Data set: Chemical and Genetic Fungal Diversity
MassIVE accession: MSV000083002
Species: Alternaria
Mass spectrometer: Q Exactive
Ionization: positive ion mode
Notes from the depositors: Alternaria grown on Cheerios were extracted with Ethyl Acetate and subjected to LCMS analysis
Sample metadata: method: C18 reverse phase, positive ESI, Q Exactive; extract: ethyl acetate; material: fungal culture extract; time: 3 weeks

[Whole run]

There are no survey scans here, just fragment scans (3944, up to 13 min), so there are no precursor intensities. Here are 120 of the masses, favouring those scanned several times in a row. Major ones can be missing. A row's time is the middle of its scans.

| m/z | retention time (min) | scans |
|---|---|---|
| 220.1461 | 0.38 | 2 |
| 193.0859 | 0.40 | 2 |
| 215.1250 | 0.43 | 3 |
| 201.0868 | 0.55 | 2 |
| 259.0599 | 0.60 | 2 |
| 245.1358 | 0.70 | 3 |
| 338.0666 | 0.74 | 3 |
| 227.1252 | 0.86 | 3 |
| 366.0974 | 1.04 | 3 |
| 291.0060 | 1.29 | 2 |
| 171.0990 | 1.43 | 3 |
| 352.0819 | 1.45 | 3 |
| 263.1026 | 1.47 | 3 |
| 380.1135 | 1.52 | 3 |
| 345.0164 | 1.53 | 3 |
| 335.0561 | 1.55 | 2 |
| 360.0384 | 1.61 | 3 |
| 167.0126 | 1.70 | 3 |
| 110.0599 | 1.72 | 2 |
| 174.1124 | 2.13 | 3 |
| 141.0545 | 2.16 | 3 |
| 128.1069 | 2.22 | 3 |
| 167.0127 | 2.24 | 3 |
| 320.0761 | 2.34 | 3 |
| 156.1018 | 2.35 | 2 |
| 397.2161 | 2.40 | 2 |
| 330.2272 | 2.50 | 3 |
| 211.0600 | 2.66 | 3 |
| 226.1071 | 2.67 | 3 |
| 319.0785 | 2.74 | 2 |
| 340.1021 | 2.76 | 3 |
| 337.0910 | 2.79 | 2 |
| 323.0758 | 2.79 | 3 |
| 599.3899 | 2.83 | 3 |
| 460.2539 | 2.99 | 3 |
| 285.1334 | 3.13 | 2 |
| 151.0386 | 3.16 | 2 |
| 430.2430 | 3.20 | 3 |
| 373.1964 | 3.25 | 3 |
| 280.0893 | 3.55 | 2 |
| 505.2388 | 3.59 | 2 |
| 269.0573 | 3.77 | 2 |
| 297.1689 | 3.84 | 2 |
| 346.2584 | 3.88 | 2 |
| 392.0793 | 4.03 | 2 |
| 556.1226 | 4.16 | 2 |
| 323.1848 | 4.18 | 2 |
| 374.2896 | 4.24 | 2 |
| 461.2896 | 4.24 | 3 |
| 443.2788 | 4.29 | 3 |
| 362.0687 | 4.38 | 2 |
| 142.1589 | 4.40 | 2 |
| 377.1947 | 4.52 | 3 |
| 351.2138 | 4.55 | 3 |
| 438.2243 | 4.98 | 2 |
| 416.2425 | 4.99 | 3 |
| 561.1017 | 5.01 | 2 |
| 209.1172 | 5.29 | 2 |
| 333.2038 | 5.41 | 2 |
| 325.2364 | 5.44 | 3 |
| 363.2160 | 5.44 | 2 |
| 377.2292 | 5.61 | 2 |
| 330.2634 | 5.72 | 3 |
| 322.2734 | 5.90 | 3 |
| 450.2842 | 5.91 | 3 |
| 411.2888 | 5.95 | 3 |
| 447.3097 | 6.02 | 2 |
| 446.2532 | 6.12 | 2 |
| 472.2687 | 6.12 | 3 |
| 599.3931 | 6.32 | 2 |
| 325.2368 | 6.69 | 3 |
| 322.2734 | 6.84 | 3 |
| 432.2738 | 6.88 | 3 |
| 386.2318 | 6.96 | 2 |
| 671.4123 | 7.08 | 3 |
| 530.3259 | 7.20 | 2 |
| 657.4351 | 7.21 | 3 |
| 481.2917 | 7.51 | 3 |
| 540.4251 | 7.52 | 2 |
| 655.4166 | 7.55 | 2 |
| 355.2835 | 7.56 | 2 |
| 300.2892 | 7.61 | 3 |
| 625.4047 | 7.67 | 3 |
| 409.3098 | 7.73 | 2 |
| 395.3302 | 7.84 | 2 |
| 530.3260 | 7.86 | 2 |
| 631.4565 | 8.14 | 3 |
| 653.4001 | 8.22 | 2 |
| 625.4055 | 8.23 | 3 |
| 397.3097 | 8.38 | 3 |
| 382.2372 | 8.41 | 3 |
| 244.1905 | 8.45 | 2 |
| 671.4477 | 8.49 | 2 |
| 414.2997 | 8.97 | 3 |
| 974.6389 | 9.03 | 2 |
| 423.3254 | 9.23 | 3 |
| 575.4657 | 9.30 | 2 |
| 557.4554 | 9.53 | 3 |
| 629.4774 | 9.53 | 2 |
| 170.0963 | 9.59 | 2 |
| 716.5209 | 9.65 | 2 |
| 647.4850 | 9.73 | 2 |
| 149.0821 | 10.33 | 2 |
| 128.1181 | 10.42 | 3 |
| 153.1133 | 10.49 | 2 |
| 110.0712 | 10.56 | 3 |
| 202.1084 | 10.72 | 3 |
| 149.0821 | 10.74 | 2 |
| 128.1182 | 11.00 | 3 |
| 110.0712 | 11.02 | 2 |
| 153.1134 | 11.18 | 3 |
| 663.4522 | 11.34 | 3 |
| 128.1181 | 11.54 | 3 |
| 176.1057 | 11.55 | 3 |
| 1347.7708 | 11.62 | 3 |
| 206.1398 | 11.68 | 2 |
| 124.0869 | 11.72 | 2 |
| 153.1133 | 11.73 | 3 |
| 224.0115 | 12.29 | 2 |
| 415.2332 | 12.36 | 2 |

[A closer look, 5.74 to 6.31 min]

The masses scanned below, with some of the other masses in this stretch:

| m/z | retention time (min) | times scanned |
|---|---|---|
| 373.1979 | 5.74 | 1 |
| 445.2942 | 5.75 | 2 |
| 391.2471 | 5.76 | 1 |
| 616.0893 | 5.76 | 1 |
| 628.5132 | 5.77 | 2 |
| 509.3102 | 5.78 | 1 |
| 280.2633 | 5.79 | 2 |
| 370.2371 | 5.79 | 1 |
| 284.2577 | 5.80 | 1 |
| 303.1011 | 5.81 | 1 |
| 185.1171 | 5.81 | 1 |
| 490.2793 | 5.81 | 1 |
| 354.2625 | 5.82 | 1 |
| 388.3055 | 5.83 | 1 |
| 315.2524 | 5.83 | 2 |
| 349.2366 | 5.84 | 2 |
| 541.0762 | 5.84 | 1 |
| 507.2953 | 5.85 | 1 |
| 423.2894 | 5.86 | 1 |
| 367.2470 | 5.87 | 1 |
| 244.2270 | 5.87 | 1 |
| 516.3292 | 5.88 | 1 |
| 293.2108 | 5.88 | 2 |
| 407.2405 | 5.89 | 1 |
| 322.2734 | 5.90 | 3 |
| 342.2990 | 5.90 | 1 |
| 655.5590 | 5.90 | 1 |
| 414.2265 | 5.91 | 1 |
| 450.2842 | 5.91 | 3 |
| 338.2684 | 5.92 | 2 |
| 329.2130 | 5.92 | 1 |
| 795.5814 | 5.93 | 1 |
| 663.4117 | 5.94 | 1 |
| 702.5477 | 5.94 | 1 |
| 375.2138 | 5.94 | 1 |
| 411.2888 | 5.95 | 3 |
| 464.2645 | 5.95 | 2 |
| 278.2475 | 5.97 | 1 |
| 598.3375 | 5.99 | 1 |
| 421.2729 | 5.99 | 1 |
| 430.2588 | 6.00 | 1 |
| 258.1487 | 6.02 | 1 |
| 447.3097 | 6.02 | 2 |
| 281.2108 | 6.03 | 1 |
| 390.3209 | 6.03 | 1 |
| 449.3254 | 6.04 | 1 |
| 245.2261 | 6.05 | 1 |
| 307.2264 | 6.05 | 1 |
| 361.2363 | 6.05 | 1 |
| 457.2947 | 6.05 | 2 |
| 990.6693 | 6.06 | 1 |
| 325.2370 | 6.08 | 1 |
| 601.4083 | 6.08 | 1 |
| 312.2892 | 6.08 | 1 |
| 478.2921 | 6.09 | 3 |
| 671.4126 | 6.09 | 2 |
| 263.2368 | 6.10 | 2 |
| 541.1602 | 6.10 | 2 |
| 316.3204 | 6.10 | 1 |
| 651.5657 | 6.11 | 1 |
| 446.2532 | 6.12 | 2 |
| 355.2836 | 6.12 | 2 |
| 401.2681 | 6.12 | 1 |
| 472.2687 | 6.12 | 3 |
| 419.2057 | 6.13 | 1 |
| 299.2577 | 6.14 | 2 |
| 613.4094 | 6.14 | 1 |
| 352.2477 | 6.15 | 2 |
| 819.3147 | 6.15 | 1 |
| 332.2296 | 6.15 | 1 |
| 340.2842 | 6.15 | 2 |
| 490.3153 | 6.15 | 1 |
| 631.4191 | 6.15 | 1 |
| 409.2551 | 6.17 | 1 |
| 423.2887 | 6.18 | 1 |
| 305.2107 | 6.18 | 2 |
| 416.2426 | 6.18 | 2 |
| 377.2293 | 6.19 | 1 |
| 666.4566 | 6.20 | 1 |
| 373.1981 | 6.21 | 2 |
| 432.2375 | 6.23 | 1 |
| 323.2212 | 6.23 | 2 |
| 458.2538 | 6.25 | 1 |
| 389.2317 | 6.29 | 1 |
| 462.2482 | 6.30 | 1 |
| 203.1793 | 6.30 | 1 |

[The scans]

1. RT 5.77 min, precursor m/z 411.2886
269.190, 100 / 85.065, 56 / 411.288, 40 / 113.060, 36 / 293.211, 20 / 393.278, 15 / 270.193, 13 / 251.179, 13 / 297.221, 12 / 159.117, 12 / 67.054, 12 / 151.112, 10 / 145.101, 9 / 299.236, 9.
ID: Composition C27H39O3+; not identified further. (p = 1.00). Likely class: Steroids and steroid derivatives.
Peak formulas, by exact mass: 67.054 = C5H7+ | 85.065 = C5H9O+ | 113.060 = C6H9O2+ | 145.101 = C11H13+ | 151.112 = C10H15O+ | 159.117 = C12H15+ | 251.179 = C19H23+ loss of C8H16O3 | 269.190 = C19H25O+ loss of C8H14O2 | 293.211 = C18H29O3+ loss of C9H10 | 297.221 = C21H29O+ loss of C6H10O2 | 299.236 = C21H31O+ loss of C6H8O2 | 393.278 = C27H37O2+ loss of H2O | 411.288 = precursor

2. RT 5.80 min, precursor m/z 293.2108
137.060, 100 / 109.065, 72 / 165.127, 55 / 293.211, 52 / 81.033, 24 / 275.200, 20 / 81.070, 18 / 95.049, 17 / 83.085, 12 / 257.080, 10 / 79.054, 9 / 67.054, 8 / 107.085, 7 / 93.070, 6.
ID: Composition C18H29O3+; not identified further. (p = 0.99).
Peak formulas, by exact mass: 67.054 = C5H7+ | 79.054 = C6H7+ | 81.033 = C5H5O+ | 81.070 = C6H9+ | 83.085 = C6H11+ | 93.070 = C7H9+ | 95.049 = C6H7O+ loss of C12H22O2 | 107.085 = C8H11+ loss of C10H18O3 | 109.065 = C7H9O+ loss of C11H20O2 | 137.060 = C8H9O2+ loss of C10H20O | 165.127 = C11H17O+ loss of C7H12O2 | 275.200 = C18H27O2+ loss of H2O | 293.211 = precursor

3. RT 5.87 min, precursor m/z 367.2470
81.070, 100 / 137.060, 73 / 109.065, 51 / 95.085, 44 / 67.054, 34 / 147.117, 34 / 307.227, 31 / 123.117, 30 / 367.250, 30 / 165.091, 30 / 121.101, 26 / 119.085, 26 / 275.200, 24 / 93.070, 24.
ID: Composition C21H35O5+; not identified further. (p = 0.99).
Peak formulas, by exact mass: 67.054 = C5H7+ | 81.070 = C6H9+ | 93.070 = C7H9+ | 95.085 = C7H11+ | 109.065 = C7H9O+ | 119.085 = C9H11+ | 123.117 = C9H15+ | 137.060 = C8H9O2+ | 147.117 = C11H15+ | 165.091 = C10H13O2+ | 275.200 = C18H27O2+ loss of C3H8O3 | 307.227 = C19H31O3+ loss of C2H4O2 | 367.250 = precursor

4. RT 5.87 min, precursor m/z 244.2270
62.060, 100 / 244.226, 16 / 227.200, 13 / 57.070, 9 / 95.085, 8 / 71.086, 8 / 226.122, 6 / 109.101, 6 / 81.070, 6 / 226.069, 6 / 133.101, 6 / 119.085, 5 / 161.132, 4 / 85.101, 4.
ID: Lipid: NAE 12:0 (C14H29NO2, [M+H]+).
Peak formulas, by exact mass: 57.070 = C4H9+ loss of C10H21NO2 | 62.060 = C2H8NO+ loss of C12H22O | 71.086 = C5H11+ loss of C9H19NO2 | 81.070 = C6H9+ | 95.085 = C7H11+ | 109.101 = C8H13+ | 119.085 = C9H11+ | 133.101 = C10H13+ | 227.200 = C14H27O2+ loss of NH3 | 244.226 = precursor

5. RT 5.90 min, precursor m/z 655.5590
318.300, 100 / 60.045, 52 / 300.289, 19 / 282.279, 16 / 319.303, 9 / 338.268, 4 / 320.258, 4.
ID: Ion formula probably C38H75N2O6+. (p = 0.73).
Peak formulas, by exact mass: 60.045 = C2H6NO+ | 282.279 = C18H36NO+ | 300.289 = C18H38NO2+ | 318.300 = C18H40NO3+

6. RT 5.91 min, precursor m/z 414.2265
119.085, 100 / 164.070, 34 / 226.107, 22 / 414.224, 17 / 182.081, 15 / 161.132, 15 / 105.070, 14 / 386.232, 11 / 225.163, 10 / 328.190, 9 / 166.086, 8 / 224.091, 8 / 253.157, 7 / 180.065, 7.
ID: Composition C24H32NO5+; not identified further. (p = 0.98).
Peak formulas, by exact mass: 105.070 = C8H9+ | 119.085 = C9H11+ | 161.132 = C12H17+ | 164.070 = C9H10NO2+ | 166.086 = C9H12NO2+ | 180.065 = C9H10NO3+ | 182.081 = C9H12NO3+ | 224.091 = C11H14NO4+ loss of C13H18O | 225.163 = C17H21+ loss of C7H11NO5 | 226.107 = C11H16NO4+ loss of C13H16O | 328.190 = C20H26NO3+ loss of C4H6O2 | 386.232 = C23H32NO4+ loss of CO | 414.224 = precursor

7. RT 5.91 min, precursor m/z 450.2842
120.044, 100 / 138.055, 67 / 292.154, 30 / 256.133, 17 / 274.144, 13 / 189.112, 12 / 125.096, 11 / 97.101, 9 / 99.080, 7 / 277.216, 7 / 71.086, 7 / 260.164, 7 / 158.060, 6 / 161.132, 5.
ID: Ion C25H40NO6+, likely [M+H]+ of C25H39NO6; structure open. (p = 0.93).
Peak formulas, by exact mass: 71.086 = C5H11+ | 97.101 = C7H13+ | 99.080 = C6H11O+ | 120.044 = C7H6NO+ | 125.096 = C8H13O+ | 138.055 = C7H8NO2+ | 158.060 = C10H8NO+ | 161.132 = C12H17+ | 189.112 = C9H17O4+ | 260.164 = C16H22NO2+ loss of C9H18O4 | 274.144 = C16H20NO3+ loss of C9H20O3 | 277.216 = C18H29O2+ loss of C7H11NO4 | 292.154 = C16H22NO4+ loss of C9H18O2

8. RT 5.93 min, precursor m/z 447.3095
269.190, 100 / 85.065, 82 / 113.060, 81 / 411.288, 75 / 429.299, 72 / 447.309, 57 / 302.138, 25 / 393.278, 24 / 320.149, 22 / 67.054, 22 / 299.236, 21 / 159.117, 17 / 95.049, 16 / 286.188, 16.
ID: Composition C27H43O5+; not identified further. (p = 1.00). Likely class: Steroids and steroid derivatives.
Peak formulas, by exact mass: 67.054 = C5H7+ | 85.065 = C5H9O+ | 95.049 = C6H7O+ | 113.060 = C6H9O2+ | 159.117 = C12H15+ | 269.190 = C19H25O+ loss of C8H18O4 | 299.236 = C21H31O+ loss of C6H12O4 | 393.278 = C27H37O2+ loss of 3 H2O | 411.288 = C27H39O3+ loss of 2 H2O | 429.299 = C27H41O4+ loss of H2O | 447.309 = precursor

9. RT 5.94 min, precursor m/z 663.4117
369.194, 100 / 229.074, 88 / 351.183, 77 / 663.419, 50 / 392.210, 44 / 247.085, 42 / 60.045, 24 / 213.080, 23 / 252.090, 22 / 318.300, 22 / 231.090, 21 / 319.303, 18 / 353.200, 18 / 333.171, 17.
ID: Fragments with one fitting formula: 60.045 C2H6NO+.

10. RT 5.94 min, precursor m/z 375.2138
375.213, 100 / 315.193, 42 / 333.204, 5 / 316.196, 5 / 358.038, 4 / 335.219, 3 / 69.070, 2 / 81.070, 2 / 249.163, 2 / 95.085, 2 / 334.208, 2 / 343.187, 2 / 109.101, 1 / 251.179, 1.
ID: Ion C20H32NaO5+, likely [M+Na]+ of C20H32O5; structure open. (p = 0.96).
Possible structures for C20H32O5 [M+Na]+ (probability): CC(=O)OC1CCC2C3C(O)CC4CC(O)OCC4(C)C3CCC12C (0.16) | CC(=O)OC1C(O)C2C(C)(C)CCCC2(C)C2C(=O)CC(C)OC12C (0.07) | something else (0.77)
Peak formulas, by exact mass: 69.070 = C5H9+ | 81.070 = C6H9+ | 249.163 = C19H21+ | 315.193 = C18H28NaO3+ loss of C2H4O2 | 333.204 = C18H30NaO4+ loss of C2H2O | 375.213 = precursor

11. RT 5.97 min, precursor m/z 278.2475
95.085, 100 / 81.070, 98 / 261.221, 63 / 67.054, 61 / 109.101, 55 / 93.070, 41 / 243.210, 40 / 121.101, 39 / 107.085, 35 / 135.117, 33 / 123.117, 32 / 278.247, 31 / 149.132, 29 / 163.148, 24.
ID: Composition C18H32NO+; not identified further. (p = 0.98).
Peak formulas, by exact mass: 67.054 = C5H7+ | 81.070 = C6H9+ loss of C12H23NO | 93.070 = C7H9+ loss of C11H23NO | 95.085 = C7H11+ loss of C11H21NO | 107.085 = C8H11+ loss of C10H21NO | 109.101 = C8H13+ loss of C10H19NO | 123.117 = C9H15+ loss of C9H17NO | 135.117 = C10H15+ loss of C8H17NO | 149.132 = C11H17+ loss of C7H15NO | 163.148 = C12H19+ loss of C6H13NO | 243.210 = C18H27+ loss of H2O + NH3 | 261.221 = C18H29O+ loss of NH3 | 278.247 = precursor

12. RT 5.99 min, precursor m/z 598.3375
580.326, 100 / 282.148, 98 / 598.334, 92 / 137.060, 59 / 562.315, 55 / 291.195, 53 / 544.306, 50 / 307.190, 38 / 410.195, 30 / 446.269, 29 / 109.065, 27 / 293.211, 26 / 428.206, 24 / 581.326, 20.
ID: Ion formula probably C34H48NO8+. (p = 0.85).
Peak formulas, by exact mass: 109.065 = C7H9O+ | 137.060 = C8H9O2+ | 282.148 = C18H20NO2+ | 291.195 = C18H27O3+ | 293.211 = C18H29O3+ | 307.190 = C18H27O4+ | 410.195 = C24H28NO5+ loss of C10H20O3 | 428.206 = C24H30NO6+ loss of C10H18O2 | 446.269 = C29H36NO3+ loss of C5H12O5 | 544.306 = C34H42NO5+ loss of 3 H2O | 562.315 = C34H44NO6+ loss of 2 H2O | 580.326 = C34H46NO7+ loss of H2O | 598.334 = precursor

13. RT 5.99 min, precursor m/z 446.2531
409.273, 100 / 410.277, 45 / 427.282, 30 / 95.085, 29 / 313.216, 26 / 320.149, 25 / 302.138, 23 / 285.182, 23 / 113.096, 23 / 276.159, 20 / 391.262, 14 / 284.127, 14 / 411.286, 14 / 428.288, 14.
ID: Composition C25H36NO6+; not identified further. This scan alone may not settle the call.

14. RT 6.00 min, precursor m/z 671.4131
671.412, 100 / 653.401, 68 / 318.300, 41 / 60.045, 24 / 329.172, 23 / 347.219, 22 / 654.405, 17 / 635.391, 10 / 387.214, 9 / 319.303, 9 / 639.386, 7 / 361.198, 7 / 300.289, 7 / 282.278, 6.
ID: Ion formula probably C37H60NaO9+. (p = 0.59).
Peak formulas, by exact mass: 329.172 = C18H26NaO4+ | 347.219 = C19H32NaO4+ | 361.198 = C19H30NaO5+ | 387.214 = C21H32NaO5+ | 639.386 = C36H56NaO8+ loss of CH4O | 653.401 = C37H58NaO8+ loss of H2O | 671.412 = precursor

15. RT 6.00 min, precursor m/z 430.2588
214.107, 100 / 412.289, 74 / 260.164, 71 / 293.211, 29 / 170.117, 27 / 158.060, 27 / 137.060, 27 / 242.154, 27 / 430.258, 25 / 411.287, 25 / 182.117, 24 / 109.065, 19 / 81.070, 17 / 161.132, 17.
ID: Composition C25H36NO5+; not identified further. (p = 0.90).
Peak formulas, by exact mass: 81.070 = C6H9+ | 109.065 = C7H9O+ | 137.060 = C8H9O2+ | 158.060 = C10H8NO+ | 161.132 = C12H17+ | 170.117 = C9H16NO2+ | 182.117 = C10H16NO2+ | 214.107 = C10H16NO4+ | 242.154 = C16H20NO+ loss of C9H16O4 | 260.164 = C16H22NO2+ loss of C9H14O3 | 293.211 = C18H29O3+ loss of C7H7NO2 | 430.258 = precursor

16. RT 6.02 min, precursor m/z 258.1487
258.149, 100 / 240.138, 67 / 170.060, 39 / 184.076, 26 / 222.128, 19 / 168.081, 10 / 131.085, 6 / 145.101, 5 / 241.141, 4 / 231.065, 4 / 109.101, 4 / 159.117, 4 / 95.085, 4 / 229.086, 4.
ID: Level 4: C16H20NO2+.
Peak formulas, by exact mass: 95.085 = C7H11+ loss of C9H9NO2 | 109.101 = C8H13+ loss of C8H7NO2 | 131.085 = C10H11+ loss of C6H9NO2 | 145.101 = C11H13+ loss of C5H7NO2 | 159.117 = C12H15+ loss of C4H5NO2 | 168.081 = C12H10N+ loss of C4H10O2 | 170.060 = C11H8NO+ loss of C5H12O | 184.076 = C12H10NO+ loss of C4H10O | 222.128 = C16H16N+ loss of 2 H2O | 240.138 = C16H18NO+ loss of H2O | 258.149 = precursor

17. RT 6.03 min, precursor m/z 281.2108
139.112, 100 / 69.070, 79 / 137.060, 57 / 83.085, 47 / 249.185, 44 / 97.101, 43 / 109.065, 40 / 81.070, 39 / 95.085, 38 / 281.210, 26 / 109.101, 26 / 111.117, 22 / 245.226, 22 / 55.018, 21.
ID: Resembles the [M+H-H2O]+ spectrum of FA 18:2;O (m/z 279.2319); the precursor differs by +O -CH2. That gives C17H29O3+. The link is tentative.
Peak formulas, by exact mass: 55.018 = C3H3O+ | 69.070 = C5H9+ | 81.070 = C6H9+ | 83.085 = C6H11+ loss of C11H18O3 | 95.085 = C7H11+ loss of C10H18O3 | 97.101 = C7H13+ loss of C10H16O3 | 109.065 = C7H9O+ loss of C10H20O2 | 109.101 = C8H13+ loss of C9H16O3 | 111.117 = C8H15+ loss of C9H14O3 | 139.112 = C9H15O+ loss of C8H14O2 | 281.210 = precursor

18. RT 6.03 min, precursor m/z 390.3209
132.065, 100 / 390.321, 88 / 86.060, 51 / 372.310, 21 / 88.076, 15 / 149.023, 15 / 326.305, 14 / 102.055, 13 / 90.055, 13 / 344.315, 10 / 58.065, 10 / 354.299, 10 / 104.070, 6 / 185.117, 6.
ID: Ion C21H44NO5+, likely [M+H]+ of C21H43NO5; structure open. (p = 0.99).
Peak formulas, by exact mass: 58.065 = C3H8N+ | 86.060 = C4H8NO+ | 88.076 = C4H10NO+ | 90.055 = C3H8NO2+ | 102.055 = C4H8NO2+ | 104.070 = C4H10NO2+ | 132.065 = C5H10NO3+ | 185.117 = C10H17O3+ | 326.305 = C20H40NO2+ loss of CH2O2 + H2O | 344.315 = C20H42NO3+ loss of CH2O2 | 354.299 = C21H40NO3+ loss of 2 H2O | 372.310 = C21H42NO4+ loss of H2O | 390.321 = precursor

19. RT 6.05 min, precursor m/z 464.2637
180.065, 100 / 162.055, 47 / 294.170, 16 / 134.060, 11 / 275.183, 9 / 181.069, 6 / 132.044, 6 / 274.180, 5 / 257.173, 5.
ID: Composition C25H38NO7+; not identified further. This scan alone may not settle the call. (p = 0.91).
Peak formulas, by exact mass: 132.044 = C8H6NO+ | 134.060 = C8H8NO+ | 162.055 = C9H8NO2+ | 180.065 = C9H10NO3+ | 274.180 = C17H24NO2+ loss of C8H14O5 | 294.170 = C16H24NO4+ loss of C9H14O3

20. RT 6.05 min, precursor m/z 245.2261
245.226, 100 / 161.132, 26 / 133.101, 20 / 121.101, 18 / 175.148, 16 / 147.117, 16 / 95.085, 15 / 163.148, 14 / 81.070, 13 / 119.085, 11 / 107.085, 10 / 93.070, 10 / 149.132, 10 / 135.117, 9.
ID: Composition C18H29+; not identified further. (p = 1.00).
Peak formulas, by exact mass: 81.070 = C6H9+ loss of C12H20 | 93.070 = C7H9+ loss of C11H20 | 95.085 = C7H11+ loss of C11H18 | 107.085 = C8H11+ loss of C10H18 | 119.085 = C9H11+ loss of C9H18 | 133.101 = C10H13+ loss of C8H16 | 135.117 = C10H15+ loss of C8H14 | 147.117 = C11H15+ loss of C7H14 | 149.132 = C11H17+ loss of C7H12 | 161.132 = C12H17+ loss of C6H12 | 163.148 = C12H19+ loss of C6H10 | 175.148 = C13H19+ loss of C5H10 | 245.226 = precursor

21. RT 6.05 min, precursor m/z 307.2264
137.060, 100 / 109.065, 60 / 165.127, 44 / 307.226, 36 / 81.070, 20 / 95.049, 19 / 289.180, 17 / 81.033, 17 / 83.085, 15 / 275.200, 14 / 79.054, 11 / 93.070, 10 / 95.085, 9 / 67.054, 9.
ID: Composition C19H31O3+; not identified further. (p = 1.00).
Peak formulas, by exact mass: 67.054 = C5H7+ | 79.054 = C6H7+ | 81.033 = C5H5O+ | 81.070 = C6H9+ | 83.085 = C6H11+ | 93.070 = C7H9+ | 95.049 = C6H7O+ | 95.085 = C7H11+ | 109.065 = C7H9O+ loss of C12H22O2 | 137.060 = C8H9O2+ loss of C11H22O | 165.127 = C11H17O+ loss of C8H14O2 | 275.200 = C18H27O2+ loss of CH4O | 307.226 = precursor

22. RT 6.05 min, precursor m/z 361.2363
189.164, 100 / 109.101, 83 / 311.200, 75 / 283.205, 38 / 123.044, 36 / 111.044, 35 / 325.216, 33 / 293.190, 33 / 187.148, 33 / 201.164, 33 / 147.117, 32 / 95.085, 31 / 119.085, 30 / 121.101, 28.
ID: Composition C22H33O4+; not identified further. (p = 1.00). Likely class: Prenol lipids.
Peak formulas, by exact mass: 95.085 = C7H11+ | 109.101 = C8H13+ | 111.044 = C6H7O2+ | 119.085 = C9H11+ | 123.044 = C7H7O2+ | 147.117 = C11H15+ | 187.148 = C14H19+ loss of C8H14O4 | 189.164 = C14H21+ loss of C8H12O4 | 201.164 = C15H21+ loss of C7H12O4 | 283.205 = C20H27O+ loss of C2H6O3 | 293.190 = C21H25O+ | 311.200 = C21H27O2+ | 325.216 = C22H29O2+ loss of 2 H2O

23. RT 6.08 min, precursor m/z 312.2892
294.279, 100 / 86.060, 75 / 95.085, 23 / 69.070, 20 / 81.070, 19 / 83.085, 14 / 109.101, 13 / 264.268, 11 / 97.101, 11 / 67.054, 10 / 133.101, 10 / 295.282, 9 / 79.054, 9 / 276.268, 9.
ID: Composition C19H38NO2+; not identified further. (p = 1.00).
Peak formulas, by exact mass: 67.054 = C5H7+ | 69.070 = C5H9+ | 79.054 = C6H7+ | 81.070 = C6H9+ | 83.085 = C6H11+ | 86.060 = C4H8NO+ | 95.085 = C7H11+ | 97.101 = C7H13+ | 109.101 = C8H13+ | 133.101 = C10H13+ | 264.268 = C18H34N+ loss of CH4O2 | 276.268 = C19H34N+ loss of 2 H2O | 294.279 = C19H36NO+ loss of H2O

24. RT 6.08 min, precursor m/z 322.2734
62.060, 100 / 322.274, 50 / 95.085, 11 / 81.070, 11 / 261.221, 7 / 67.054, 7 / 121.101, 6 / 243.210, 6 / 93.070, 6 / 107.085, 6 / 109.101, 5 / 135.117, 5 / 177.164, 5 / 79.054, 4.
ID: Composition C20H36NO2+; not identified further. (p = 1.00). Likely class: Organonitrogen compounds.
Peak formulas, by exact mass: 62.060 = C2H8NO+ | 67.054 = C5H7+ | 81.070 = C6H9+ | 93.070 = C7H9+ | 95.085 = C7H11+ | 107.085 = C8H11+ | 109.101 = C8H13+ | 135.117 = C10H15+ loss of C10H21NO2 | 177.164 = C13H21+ loss of C7H15NO2 | 243.210 = C18H27+ | 261.221 = C18H29O+ loss of C2H7NO | 322.274 = precursor

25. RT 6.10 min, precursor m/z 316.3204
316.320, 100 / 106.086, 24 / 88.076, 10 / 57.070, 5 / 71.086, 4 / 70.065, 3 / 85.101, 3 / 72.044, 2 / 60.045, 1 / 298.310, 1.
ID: Composition C19H42NO2+; not identified further. (p = 1.00).
Peak formulas, by exact mass: 57.070 = C4H9+ | 71.086 = C5H11+ | 85.101 = C6H13+ | 316.320 = precursor

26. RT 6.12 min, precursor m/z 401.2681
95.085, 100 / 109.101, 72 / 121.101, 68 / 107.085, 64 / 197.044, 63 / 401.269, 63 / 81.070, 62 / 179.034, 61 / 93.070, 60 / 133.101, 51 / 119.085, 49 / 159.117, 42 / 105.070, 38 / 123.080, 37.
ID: Composition C25H37O4+; not identified further. (p = 1.00).
Peak formulas, by exact mass: 81.070 = C6H9+ | 93.070 = C7H9+ | 95.085 = C7H11+ | 105.070 = C8H9+ | 107.085 = C8H11+ | 109.101 = C8H13+ | 119.085 = C9H11+ | 123.080 = C8H11O+ | 133.101 = C10H13+ | 159.117 = C12H15+ | 179.034 = C9H7O4+ | 401.269 = precursor

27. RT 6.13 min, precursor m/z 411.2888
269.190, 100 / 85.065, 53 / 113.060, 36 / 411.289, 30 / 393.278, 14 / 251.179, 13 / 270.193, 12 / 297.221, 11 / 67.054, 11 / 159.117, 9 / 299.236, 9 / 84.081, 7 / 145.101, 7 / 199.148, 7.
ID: Composition C27H39O3+; not identified further. (p = 1.00). Likely class: Steroids and steroid derivatives.
Peak formulas, by exact mass: 67.054 = C5H7+ | 85.065 = C5H9O+ | 113.060 = C6H9O2+ | 145.101 = C11H13+ | 159.117 = C12H15+ | 199.148 = C15H19+ | 251.179 = C19H23+ loss of C8H16O3 | 269.190 = C19H25O+ loss of C8H14O2 | 297.221 = C21H29O+ loss of C6H10O2 | 299.236 = C21H31O+ loss of C6H8O2 | 393.278 = C27H37O2+ loss of H2O | 411.289 = precursor

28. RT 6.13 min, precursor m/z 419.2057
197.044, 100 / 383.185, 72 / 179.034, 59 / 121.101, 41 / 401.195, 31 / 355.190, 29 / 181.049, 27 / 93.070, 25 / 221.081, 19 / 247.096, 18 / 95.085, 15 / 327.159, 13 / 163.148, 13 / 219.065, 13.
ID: Ion C23H31O7+, likely [M+H]+ of C23H30O7; structure open. (p = 0.81).
Peak formulas, by exact mass: 93.070 = C7H9+ | 95.085 = C7H11+ | 163.148 = C12H19+ | 179.034 = C9H7O4+ | 181.049 = C9H9O4+ | 197.044 = C9H9O5+ | 219.065 = C12H11O4+ | 221.081 = C12H13O4+ loss of C11H18O3 | 247.096 = C14H15O4+ loss of C9H16O3 | 327.159 = C20H23O4+ loss of C3H8O3 | 355.190 = C22H27O4+ loss of CH2O2 + H2O | 383.185 = C23H27O5+ loss of 2 H2O | 401.195 = C23H29O6+ loss of H2O

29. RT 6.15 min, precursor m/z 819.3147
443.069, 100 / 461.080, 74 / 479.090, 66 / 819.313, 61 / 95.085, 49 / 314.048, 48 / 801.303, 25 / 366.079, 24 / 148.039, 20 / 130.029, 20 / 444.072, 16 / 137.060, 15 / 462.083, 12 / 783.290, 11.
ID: Mass differences fit H2O to 801.303. Fragments with one fitting formula: 95.085 C7H11+.

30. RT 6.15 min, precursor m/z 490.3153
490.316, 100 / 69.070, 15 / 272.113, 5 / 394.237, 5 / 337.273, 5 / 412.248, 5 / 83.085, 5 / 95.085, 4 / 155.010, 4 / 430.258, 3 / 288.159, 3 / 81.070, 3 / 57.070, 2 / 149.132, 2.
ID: Ion formula probably C28H44NO6+. (p = 0.78).
Peak formulas, by exact mass: 57.070 = C4H9+ | 69.070 = C5H9+ | 81.070 = C6H9+ | 83.085 = C6H11+ | 95.085 = C7H11+ | 149.132 = C11H17+ | 272.113 = C12H18NO6+ | 288.159 = C17H22NO3+ | 337.273 = C21H37O3+ loss of C7H7NO3 | 394.237 = C25H32NO3+ | 412.248 = C25H34NO4+ | 430.258 = C25H36NO5+ loss of C3H8O | 490.316 = precursor

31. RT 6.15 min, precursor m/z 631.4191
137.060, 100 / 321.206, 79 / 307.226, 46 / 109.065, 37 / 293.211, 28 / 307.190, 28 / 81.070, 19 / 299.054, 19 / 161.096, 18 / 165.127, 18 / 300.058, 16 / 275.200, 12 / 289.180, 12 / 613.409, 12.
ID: Ion C37H59O8+, likely [M+H]+ of C37H58O8; structure open. (p = 0.82).
Peak formulas, by exact mass: 81.070 = C6H9+ | 109.065 = C7H9O+ | 137.060 = C8H9O2+ | 161.096 = C11H13O+ | 165.127 = C11H17O+ | 275.200 = C18H27O2+ | 289.180 = C18H25O3+ | 293.211 = C18H29O3+ | 299.054 = C16H11O6+ | 307.190 = C18H27O4+ | 307.226 = C19H31O3+ | 321.206 = C19H29O4+ | 613.409 = C37H57O7+ loss of H2O

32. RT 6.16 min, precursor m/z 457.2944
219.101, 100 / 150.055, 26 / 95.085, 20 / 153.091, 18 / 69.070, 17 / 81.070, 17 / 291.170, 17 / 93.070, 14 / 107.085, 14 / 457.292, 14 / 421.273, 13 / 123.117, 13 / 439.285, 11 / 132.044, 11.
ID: Composition C28H41O5+; not identified further. (p = 0.91).
Peak formulas, by exact mass: 69.070 = C5H9+ | 81.070 = C6H9+ | 93.070 = C7H9+ | 95.085 = C7H11+ | 107.085 = C8H11+ | 123.117 = C9H15+ | 153.091 = C9H13O2+ | 219.101 = C13H15O3+ | 421.273 = C28H37O3+ loss of 2 H2O | 439.285 = C28H39O4+ loss of H2O | 457.292 = precursor

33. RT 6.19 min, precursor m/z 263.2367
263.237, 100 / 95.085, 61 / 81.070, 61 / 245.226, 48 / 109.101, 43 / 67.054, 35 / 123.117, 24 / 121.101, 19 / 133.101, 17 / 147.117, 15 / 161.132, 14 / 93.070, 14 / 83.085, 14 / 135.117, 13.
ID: Composition C18H31O+; not identified further. (p = 1.00). Likely class: Fatty Acyls.
Peak formulas, by exact mass: 67.054 = C5H7+ loss of C13H24O | 81.070 = C6H9+ loss of C12H22O | 83.085 = C6H11+ loss of C12H20O | 93.070 = C7H9+ loss of C11H22O | 95.085 = C7H11+ loss of C11H20O | 109.101 = C8H13+ loss of C10H18O | 123.117 = C9H15+ loss of C9H16O | 133.101 = C10H13+ loss of C8H18O | 135.117 = C10H15+ loss of C8H16O | 147.117 = C11H15+ loss of C7H16O | 161.132 = C12H17+ loss of C6H14O | 245.226 = C18H29+ loss of H2O | 263.237 = precursor

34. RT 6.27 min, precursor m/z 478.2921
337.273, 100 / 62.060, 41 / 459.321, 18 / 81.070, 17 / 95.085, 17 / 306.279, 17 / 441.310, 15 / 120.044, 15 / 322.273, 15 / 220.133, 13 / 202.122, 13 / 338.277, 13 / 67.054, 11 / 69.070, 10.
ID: Fragments are those of a lysophosphatidylethanolamine. Mass fits LPE 18:2, C23H44NO7P, as [M+H]+.
Peak formulas, by exact mass: 62.060 = C2H8NO+ | 67.054 = C5H7+ | 69.070 = C5H9+ | 81.070 = C6H9+ | 95.085 = C7H11+ | 120.044 = C7H6NO+ | 202.122 = C13H16NO+ | 220.133 = C13H18NO2+ | 306.279 = C20H36NO+ loss of C3H9O6P | 322.273 = C20H36NO2+ loss of C3H9O5P | 337.273 = C21H37O3+ loss of C2H8NO4P

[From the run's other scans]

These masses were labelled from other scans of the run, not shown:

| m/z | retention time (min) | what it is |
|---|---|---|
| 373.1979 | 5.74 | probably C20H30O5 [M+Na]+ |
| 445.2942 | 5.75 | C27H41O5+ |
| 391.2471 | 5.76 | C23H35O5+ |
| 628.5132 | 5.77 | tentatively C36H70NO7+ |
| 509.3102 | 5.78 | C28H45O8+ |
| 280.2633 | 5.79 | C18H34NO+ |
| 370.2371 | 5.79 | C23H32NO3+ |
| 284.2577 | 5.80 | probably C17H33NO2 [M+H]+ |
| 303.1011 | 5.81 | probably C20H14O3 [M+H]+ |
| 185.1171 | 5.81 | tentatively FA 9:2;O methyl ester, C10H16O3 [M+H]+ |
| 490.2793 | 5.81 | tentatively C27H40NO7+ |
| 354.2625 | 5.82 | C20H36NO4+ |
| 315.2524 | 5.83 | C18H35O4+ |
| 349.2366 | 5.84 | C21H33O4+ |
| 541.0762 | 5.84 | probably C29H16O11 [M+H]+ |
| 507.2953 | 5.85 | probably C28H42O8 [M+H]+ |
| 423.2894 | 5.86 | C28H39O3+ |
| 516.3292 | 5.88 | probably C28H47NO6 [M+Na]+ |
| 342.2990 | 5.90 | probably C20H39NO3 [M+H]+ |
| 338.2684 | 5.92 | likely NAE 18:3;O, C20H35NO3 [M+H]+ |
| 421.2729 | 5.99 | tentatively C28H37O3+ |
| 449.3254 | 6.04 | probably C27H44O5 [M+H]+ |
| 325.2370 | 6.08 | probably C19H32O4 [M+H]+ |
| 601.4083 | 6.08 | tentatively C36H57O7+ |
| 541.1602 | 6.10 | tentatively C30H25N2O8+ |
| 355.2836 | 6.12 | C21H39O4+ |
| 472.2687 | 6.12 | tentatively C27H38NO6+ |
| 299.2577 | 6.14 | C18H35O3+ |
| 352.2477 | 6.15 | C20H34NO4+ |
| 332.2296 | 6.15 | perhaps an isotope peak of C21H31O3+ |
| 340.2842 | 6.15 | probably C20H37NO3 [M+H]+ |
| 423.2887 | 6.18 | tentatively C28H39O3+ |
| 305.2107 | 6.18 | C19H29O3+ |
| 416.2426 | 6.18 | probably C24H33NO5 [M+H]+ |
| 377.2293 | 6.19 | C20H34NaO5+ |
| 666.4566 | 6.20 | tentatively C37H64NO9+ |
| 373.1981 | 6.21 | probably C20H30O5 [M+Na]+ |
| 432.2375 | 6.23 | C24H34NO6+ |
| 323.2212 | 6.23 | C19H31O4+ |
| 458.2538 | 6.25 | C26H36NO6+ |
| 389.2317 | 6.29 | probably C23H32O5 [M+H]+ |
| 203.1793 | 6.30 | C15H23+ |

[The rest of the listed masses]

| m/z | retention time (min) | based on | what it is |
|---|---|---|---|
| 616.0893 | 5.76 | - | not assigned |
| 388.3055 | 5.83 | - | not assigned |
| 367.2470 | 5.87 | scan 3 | C21H35O5+ |
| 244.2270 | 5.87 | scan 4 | NAE 12:0, C14H29NO2 [M+H]+ |
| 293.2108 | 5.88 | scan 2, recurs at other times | C18H29O3+ (perhaps background, or a peak's tail) |
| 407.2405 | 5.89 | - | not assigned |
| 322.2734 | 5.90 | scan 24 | C20H36NO2+ |
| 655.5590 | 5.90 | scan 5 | tentatively C38H75N2O6+ |
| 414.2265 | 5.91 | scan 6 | C24H32NO5+ |
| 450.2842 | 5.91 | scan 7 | probably C25H39NO6 [M+H]+ |
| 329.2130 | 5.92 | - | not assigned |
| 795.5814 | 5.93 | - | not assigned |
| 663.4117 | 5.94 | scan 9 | not assigned |
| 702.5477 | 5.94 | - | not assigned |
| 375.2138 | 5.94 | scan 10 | probably C20H32O5 [M+Na]+ |
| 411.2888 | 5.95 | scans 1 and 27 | C27H39O3+ |
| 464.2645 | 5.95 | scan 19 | probably C25H38NO7+ |
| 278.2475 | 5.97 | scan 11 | C18H32NO+ |
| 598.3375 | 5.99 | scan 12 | tentatively C34H48NO8+ |
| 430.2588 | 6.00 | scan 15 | C25H36NO5+ |
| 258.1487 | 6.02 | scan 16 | C16H20NO2+ |
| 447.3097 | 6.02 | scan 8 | C27H43O5+ |
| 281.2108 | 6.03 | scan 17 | C17H29O3+ |
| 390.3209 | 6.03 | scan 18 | probably C21H43NO5 [M+H]+ |
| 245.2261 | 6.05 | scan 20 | C18H29+ |
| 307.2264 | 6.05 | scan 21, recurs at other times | C19H31O3+ (perhaps background, or a peak's tail) |
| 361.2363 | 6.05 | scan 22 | C22H33O4+ |
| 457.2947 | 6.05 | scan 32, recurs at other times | C28H41O5+ (perhaps background, or a peak's tail) |
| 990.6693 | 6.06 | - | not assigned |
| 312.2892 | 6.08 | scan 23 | C19H38NO2+ |
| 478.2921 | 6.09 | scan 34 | LPE 18:2, C23H44NO7P [M+H]+ |
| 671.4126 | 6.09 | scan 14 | tentatively C37H60NaO9+ |
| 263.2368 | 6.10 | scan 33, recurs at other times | C18H31O+ (perhaps background, or a peak's tail) |
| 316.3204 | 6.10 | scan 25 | C19H42NO2+ |
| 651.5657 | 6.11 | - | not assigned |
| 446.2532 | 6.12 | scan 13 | probably C25H36NO6+ |
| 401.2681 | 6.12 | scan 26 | C25H37O4+ |
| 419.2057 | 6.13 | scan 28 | probably C23H30O7 [M+H]+ |
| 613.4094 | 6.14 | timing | probably [M+H-H2O]+ of the molecule that gives 631.4191 (C37H58O8) |
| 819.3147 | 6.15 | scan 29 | not assigned |
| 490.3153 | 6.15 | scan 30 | tentatively C28H44NO6+ |
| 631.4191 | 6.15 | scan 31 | probably C37H58O8 [M+H]+ |
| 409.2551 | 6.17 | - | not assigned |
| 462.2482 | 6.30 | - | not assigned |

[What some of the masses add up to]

- At 6.15 min, 2 masses probably come from one molecule, C37H58O8: 631.4191 [M+H]+ and 613.4094 [M+H-H2O]+.